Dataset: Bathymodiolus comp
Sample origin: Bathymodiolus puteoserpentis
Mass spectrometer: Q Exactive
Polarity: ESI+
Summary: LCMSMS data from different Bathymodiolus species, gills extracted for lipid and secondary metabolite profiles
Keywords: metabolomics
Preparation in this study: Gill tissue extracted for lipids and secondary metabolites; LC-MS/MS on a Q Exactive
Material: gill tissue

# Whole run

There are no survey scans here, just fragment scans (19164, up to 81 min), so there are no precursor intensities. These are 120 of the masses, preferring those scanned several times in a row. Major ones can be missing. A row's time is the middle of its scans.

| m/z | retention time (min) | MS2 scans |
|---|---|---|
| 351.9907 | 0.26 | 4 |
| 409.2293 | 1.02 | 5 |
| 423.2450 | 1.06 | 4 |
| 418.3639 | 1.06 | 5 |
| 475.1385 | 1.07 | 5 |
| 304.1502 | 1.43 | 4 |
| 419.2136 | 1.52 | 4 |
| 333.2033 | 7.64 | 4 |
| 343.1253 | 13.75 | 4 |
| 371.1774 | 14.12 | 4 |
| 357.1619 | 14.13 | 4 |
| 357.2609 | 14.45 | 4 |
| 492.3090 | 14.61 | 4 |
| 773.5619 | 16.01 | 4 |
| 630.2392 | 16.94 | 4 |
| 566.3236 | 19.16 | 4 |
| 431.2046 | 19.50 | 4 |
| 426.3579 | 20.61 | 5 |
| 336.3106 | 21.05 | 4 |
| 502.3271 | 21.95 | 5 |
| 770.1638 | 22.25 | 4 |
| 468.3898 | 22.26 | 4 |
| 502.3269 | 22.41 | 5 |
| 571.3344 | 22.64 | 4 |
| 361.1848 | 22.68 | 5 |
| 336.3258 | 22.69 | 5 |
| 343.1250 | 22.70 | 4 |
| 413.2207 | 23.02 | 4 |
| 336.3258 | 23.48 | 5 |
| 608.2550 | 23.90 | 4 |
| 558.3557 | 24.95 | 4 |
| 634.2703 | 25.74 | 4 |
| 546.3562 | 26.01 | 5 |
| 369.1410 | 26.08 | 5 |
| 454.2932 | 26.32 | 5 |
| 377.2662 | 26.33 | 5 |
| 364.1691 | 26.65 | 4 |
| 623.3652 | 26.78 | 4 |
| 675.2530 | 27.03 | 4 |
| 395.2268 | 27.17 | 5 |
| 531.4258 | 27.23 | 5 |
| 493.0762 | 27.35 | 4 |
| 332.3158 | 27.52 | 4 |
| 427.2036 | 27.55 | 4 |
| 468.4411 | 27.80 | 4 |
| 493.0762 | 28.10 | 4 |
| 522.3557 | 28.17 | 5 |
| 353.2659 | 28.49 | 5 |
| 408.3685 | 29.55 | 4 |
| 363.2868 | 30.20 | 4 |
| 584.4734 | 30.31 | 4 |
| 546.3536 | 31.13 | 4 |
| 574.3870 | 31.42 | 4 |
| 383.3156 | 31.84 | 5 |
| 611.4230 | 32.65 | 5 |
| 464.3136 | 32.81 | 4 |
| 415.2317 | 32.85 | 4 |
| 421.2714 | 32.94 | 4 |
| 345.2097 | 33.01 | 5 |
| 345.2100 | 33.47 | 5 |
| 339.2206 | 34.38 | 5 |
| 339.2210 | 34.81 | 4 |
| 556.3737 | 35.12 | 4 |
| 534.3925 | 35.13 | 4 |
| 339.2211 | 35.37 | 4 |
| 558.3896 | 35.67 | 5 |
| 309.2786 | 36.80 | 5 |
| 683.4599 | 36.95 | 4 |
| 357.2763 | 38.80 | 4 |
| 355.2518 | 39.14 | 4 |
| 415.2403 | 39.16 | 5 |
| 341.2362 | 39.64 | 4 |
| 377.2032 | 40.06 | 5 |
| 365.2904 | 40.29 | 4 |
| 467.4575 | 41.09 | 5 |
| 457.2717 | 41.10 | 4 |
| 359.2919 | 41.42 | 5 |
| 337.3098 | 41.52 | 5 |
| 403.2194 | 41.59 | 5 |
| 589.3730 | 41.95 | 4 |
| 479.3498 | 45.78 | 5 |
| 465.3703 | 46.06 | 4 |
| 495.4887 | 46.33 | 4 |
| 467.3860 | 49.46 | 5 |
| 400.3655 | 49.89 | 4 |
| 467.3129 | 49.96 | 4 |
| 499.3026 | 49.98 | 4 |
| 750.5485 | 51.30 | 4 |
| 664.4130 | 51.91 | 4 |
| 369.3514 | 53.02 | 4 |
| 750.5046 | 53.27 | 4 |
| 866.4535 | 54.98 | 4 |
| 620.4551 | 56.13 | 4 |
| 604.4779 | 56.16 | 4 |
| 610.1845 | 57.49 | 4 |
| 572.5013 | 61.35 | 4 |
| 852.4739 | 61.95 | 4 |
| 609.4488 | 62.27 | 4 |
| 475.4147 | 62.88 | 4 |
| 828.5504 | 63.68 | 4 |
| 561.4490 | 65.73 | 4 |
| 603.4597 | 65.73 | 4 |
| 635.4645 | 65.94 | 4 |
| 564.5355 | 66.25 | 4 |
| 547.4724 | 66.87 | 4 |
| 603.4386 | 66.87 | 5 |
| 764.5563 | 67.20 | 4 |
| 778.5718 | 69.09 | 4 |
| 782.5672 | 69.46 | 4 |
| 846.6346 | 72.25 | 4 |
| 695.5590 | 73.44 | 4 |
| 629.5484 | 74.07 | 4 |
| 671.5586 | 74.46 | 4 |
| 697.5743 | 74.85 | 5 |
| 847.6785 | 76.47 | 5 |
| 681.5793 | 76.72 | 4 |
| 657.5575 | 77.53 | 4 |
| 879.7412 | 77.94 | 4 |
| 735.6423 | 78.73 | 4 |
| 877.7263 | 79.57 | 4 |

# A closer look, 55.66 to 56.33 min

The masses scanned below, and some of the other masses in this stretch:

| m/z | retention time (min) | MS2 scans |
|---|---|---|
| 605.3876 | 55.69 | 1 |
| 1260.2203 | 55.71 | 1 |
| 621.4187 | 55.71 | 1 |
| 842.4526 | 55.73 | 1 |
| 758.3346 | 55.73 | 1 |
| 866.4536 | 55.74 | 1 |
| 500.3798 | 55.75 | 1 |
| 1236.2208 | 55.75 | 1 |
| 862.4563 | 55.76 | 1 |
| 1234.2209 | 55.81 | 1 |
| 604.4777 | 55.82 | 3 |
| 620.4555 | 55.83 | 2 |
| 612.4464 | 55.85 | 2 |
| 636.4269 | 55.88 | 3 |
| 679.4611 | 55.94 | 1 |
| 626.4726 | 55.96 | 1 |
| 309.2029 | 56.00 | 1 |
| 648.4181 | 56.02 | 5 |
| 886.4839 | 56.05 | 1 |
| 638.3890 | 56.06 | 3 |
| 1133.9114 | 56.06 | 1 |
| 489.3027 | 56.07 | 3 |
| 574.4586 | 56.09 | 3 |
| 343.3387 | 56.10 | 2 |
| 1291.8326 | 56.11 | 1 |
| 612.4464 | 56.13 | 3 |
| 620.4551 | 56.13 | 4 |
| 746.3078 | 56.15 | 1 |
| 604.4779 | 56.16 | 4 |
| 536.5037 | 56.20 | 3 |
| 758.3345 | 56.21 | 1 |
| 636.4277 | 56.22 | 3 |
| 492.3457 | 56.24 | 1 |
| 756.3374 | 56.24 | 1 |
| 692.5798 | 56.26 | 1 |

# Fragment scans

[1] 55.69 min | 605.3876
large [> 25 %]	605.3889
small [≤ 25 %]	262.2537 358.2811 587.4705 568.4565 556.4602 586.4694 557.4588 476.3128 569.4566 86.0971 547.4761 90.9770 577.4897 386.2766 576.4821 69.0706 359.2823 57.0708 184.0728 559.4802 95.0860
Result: Low-mass fragments fit 95.0860 C7H11+, 86.0971 C5H12N+, 69.0706 C5H9+.

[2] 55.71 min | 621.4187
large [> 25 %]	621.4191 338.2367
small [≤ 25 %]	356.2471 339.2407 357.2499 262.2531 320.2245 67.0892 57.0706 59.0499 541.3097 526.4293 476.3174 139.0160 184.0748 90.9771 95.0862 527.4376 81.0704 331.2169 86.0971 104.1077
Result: Tentative composition C30H62NaO11+. Another ion of the same compound would help confirm this.

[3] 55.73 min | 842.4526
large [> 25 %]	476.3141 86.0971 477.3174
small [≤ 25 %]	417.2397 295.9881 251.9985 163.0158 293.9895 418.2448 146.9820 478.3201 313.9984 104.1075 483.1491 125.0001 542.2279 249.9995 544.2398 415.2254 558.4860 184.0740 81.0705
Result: Low-mass fragments fit 104.1075 C5H14NO+, 86.0971 C5H12N+.

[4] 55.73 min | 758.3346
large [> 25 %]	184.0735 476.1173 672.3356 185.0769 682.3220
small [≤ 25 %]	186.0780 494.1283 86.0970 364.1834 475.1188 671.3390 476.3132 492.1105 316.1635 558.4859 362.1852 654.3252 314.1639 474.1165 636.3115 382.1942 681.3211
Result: Precursor loses C3H2O3 to 672.3356. Low-mass fragments fit 86.0970 C5H12N+.

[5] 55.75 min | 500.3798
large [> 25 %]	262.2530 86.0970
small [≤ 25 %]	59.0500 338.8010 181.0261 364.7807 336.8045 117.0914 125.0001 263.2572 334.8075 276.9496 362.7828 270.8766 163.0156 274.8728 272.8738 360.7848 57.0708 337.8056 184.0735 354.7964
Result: Tentative composition C24H54NO9+.
Peak formulas, by exact mass:
  59.0500 = C3H7O+
  117.0914 = C6H13O2+
  262.2530 = C18H32N+

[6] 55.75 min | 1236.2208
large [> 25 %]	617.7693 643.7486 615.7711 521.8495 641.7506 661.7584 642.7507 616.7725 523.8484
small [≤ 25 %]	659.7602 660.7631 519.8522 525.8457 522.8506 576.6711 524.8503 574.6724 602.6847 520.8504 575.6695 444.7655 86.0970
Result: Low-mass fragments fit 86.0970 C5H12N+.

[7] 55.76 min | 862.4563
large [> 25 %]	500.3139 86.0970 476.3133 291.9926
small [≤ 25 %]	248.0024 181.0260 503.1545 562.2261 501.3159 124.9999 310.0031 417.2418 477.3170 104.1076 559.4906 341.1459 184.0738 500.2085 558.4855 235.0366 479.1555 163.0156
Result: Low-mass fragments fit 104.1076 C5H14NO+, 86.0970 C5H12N+.

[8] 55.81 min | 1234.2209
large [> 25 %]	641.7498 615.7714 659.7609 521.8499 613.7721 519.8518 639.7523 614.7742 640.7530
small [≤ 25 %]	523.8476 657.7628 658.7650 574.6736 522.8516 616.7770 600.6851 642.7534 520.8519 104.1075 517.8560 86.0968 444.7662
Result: Low-mass fragments fit 104.1075 C5H14NO+, 86.0968 C5H12N+.

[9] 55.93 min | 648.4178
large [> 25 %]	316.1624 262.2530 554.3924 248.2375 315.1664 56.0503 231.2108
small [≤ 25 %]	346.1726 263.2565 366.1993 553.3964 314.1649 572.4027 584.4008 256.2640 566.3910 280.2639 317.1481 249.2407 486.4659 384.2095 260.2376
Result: No annotation.

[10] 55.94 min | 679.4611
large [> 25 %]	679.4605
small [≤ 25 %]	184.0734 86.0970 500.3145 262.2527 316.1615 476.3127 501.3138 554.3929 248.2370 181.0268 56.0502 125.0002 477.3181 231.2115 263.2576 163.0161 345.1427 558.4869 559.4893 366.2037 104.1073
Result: Low-mass fragments fit 104.1073 C5H14NO+, 86.0970 C5H12N+, 56.0502 C3H6N+.

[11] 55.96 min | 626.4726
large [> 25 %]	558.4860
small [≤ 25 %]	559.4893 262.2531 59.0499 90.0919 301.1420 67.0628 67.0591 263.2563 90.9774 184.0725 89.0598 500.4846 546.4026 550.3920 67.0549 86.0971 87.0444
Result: Low-mass fragments fit 90.0919 C4H12NO+, 59.0499 C3H7O+.

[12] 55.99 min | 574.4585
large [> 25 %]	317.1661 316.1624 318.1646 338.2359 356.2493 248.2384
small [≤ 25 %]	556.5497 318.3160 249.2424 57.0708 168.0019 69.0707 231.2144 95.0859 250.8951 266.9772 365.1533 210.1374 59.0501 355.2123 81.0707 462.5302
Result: Tentative composition C34H65KNO3+. Another ion of the same compound would help confirm this. Some main peaks are unassigned, so the spectrum may be mixed.

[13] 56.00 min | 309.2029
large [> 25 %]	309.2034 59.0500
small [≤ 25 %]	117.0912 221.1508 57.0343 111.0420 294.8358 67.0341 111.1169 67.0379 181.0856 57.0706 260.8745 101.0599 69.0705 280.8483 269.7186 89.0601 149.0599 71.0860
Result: Tentatively 2,2,4-Trimethyl-1,3-pentadienol diisobutyrate, CC(C)C(=O)OCC(C)(C)C(OC(=O)C(C)C)C(C)C or a related isomer (C16H30O4, [M+Na]+).
Ranked candidates for C16H30O4 [M+Na]+:
  2,2,4-Trimethyl-1,3-pentadienol diisobutyrate, CC(C)C(=O)OCC(C)(C)C(OC(=O)C(C)C)C(C)C, p=30%
  none of these, p=70%
Peak formulas, by exact mass:
  57.0343 = C3H5O+
  59.0500 = C3H7O+
  111.0420 = C4H8NaO2+ loss of C12H22O2
  111.1169 = C8H15+ loss of C8H15NaO4
  117.0912 = C6H13O2+ loss of C10H17NaO2
  309.2034 = C16H30NaO4+ precursor

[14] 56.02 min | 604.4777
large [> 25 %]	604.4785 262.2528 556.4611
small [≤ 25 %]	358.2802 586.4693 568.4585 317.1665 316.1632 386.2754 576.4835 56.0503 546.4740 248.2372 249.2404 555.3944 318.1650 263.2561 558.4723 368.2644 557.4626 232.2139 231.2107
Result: Precursor loses H2O to 586.4693, CO to 576.4835, 2 H2O to 568.4585. Low-mass fragments fit 56.0503 C3H6N+.

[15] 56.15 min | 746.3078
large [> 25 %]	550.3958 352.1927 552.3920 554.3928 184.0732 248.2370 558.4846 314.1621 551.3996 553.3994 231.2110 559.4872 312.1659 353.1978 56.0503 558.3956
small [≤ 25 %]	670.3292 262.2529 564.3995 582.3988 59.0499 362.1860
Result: Low-mass fragments fit 59.0499 C3H7O+, 56.0503 C3H6N+.

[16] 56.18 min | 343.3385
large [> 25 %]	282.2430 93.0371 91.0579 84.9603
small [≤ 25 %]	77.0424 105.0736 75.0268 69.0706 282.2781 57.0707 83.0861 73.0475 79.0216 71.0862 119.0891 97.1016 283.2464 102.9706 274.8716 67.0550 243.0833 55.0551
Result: Low-mass fragments fit 97.1016 C7H13+, 83.0861 C6H11+, 71.0862 C5H11+, 69.0706 C5H9+, 67.0550 C5H7+, 57.0707 C4H9+.

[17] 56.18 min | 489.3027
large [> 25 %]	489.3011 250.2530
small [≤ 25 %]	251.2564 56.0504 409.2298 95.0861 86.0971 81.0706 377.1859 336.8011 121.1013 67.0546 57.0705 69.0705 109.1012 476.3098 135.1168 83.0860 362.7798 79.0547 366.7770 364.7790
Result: Low-mass fragments fit 121.1013 C9H13+, 95.0861 C7H11+, 86.0971 C5H12N+, 81.0706 C6H9+, 67.0546 C5H7+, 57.0705 C4H9+.

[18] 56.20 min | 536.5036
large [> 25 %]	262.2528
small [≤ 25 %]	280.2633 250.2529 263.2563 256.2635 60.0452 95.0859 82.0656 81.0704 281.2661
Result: Tentatively the lipid Cer 34:2;O2 (C34H65NO3, [M+H]+).
Peak formulas, by exact mass:
  250.2529 = C17H32N+
  262.2528 = C18H32N+

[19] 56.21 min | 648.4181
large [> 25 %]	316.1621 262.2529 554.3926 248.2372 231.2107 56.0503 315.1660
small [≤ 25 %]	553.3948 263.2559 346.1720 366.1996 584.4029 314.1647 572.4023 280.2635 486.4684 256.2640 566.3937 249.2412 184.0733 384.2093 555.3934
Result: Precursor loses CH2O2 + H2O to 584.4029. Low-mass fragments fit 56.0503 C3H6N+.

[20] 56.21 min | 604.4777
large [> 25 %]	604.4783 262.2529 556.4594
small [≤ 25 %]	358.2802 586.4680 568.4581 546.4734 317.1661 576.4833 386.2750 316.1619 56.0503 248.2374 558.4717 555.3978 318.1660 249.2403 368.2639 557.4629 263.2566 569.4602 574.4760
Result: Precursor loses H2O to 586.4680, CO to 576.4833, 2 H2O to 568.4581. Low-mass fragments fit 56.0503 C3H6N+.

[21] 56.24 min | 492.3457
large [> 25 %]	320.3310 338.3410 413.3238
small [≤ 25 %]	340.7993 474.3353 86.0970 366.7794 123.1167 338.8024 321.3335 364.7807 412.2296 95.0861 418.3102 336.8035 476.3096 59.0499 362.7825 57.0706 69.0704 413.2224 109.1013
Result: The ion is C25H51NO6P+.

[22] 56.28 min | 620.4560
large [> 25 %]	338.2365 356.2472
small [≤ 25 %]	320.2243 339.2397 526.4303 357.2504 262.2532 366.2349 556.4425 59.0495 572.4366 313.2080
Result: Tentative composition C33H65NO7P+. The selected precursor is its M+2 isotope peak.

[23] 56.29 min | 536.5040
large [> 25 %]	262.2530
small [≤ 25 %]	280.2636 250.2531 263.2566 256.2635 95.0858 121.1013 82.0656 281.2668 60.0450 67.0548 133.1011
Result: Tentatively the lipid Cer 34:2;O2 (C34H65NO3, [M+H]+).
Peak formulas, by exact mass:
  250.2531 = C17H32N+
  262.2530 = C18H32N+
  280.2636 = C18H34NO+

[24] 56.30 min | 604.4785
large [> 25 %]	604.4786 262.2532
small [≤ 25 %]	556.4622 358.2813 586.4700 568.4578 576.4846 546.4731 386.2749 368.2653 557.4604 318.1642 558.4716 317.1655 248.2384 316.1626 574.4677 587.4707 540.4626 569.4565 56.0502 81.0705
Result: Precursor loses H2O to 586.4700, CO to 576.4846, 2 H2O to 568.4578, CH2O2 + H2O to 540.4626. Low-mass fragments fit 81.0705 C6H9+, 56.0502 C3H6N+.

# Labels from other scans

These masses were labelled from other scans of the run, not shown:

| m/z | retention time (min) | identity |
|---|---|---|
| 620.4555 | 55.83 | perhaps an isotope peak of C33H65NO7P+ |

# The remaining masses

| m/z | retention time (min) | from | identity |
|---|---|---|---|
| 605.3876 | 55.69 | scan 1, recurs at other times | unlabelled (perhaps background, or a peak's tail) |
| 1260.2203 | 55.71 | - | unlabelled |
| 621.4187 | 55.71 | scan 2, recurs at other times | tentatively C30H62NaO11+ (perhaps background, or a peak's tail) |
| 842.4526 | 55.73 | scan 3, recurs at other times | unlabelled (perhaps background, or a peak's tail) |
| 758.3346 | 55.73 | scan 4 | unlabelled |
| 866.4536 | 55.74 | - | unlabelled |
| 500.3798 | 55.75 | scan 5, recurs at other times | tentatively C24H54NO9+ (perhaps background, or a peak's tail) |
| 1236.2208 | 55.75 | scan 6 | unlabelled |
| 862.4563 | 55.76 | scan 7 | unlabelled |
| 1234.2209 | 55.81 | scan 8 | unlabelled |
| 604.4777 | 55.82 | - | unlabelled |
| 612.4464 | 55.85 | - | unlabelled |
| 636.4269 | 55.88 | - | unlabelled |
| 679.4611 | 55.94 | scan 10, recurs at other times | unlabelled (perhaps background, or a peak's tail) |
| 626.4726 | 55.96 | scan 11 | unlabelled |
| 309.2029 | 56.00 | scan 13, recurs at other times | tentatively 2,2,4-Trimethyl-1,3-pentadienol diisobutyrate or an isomer, C16H30O4 [M+Na]+, usually a lab contaminant (perhaps background, or a peak's tail) |
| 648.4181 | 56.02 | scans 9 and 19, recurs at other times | unlabelled (perhaps background, or a peak's tail) |
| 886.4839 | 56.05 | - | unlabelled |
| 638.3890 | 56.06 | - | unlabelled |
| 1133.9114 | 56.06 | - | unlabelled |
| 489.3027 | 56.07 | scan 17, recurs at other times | unlabelled (perhaps background, or a peak's tail) |
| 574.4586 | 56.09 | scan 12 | tentatively C34H65KNO3+ (the spectrum may be mixed) |
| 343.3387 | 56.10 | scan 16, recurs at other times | unlabelled (perhaps background, or a peak's tail) |
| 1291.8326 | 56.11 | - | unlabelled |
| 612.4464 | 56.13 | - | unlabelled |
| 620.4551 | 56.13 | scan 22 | perhaps an isotope peak of C33H65NO7P+ |
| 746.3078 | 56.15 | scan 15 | unlabelled |
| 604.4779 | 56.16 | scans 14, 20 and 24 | unlabelled |
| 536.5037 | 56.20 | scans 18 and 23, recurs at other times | tentatively Cer 34:2;O2, C34H65NO3 [M+H]+ (perhaps background, or a peak's tail) |
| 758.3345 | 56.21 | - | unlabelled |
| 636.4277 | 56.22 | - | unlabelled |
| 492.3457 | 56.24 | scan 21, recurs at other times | probably C25H51NO6P+ (perhaps background, or a peak's tail) |
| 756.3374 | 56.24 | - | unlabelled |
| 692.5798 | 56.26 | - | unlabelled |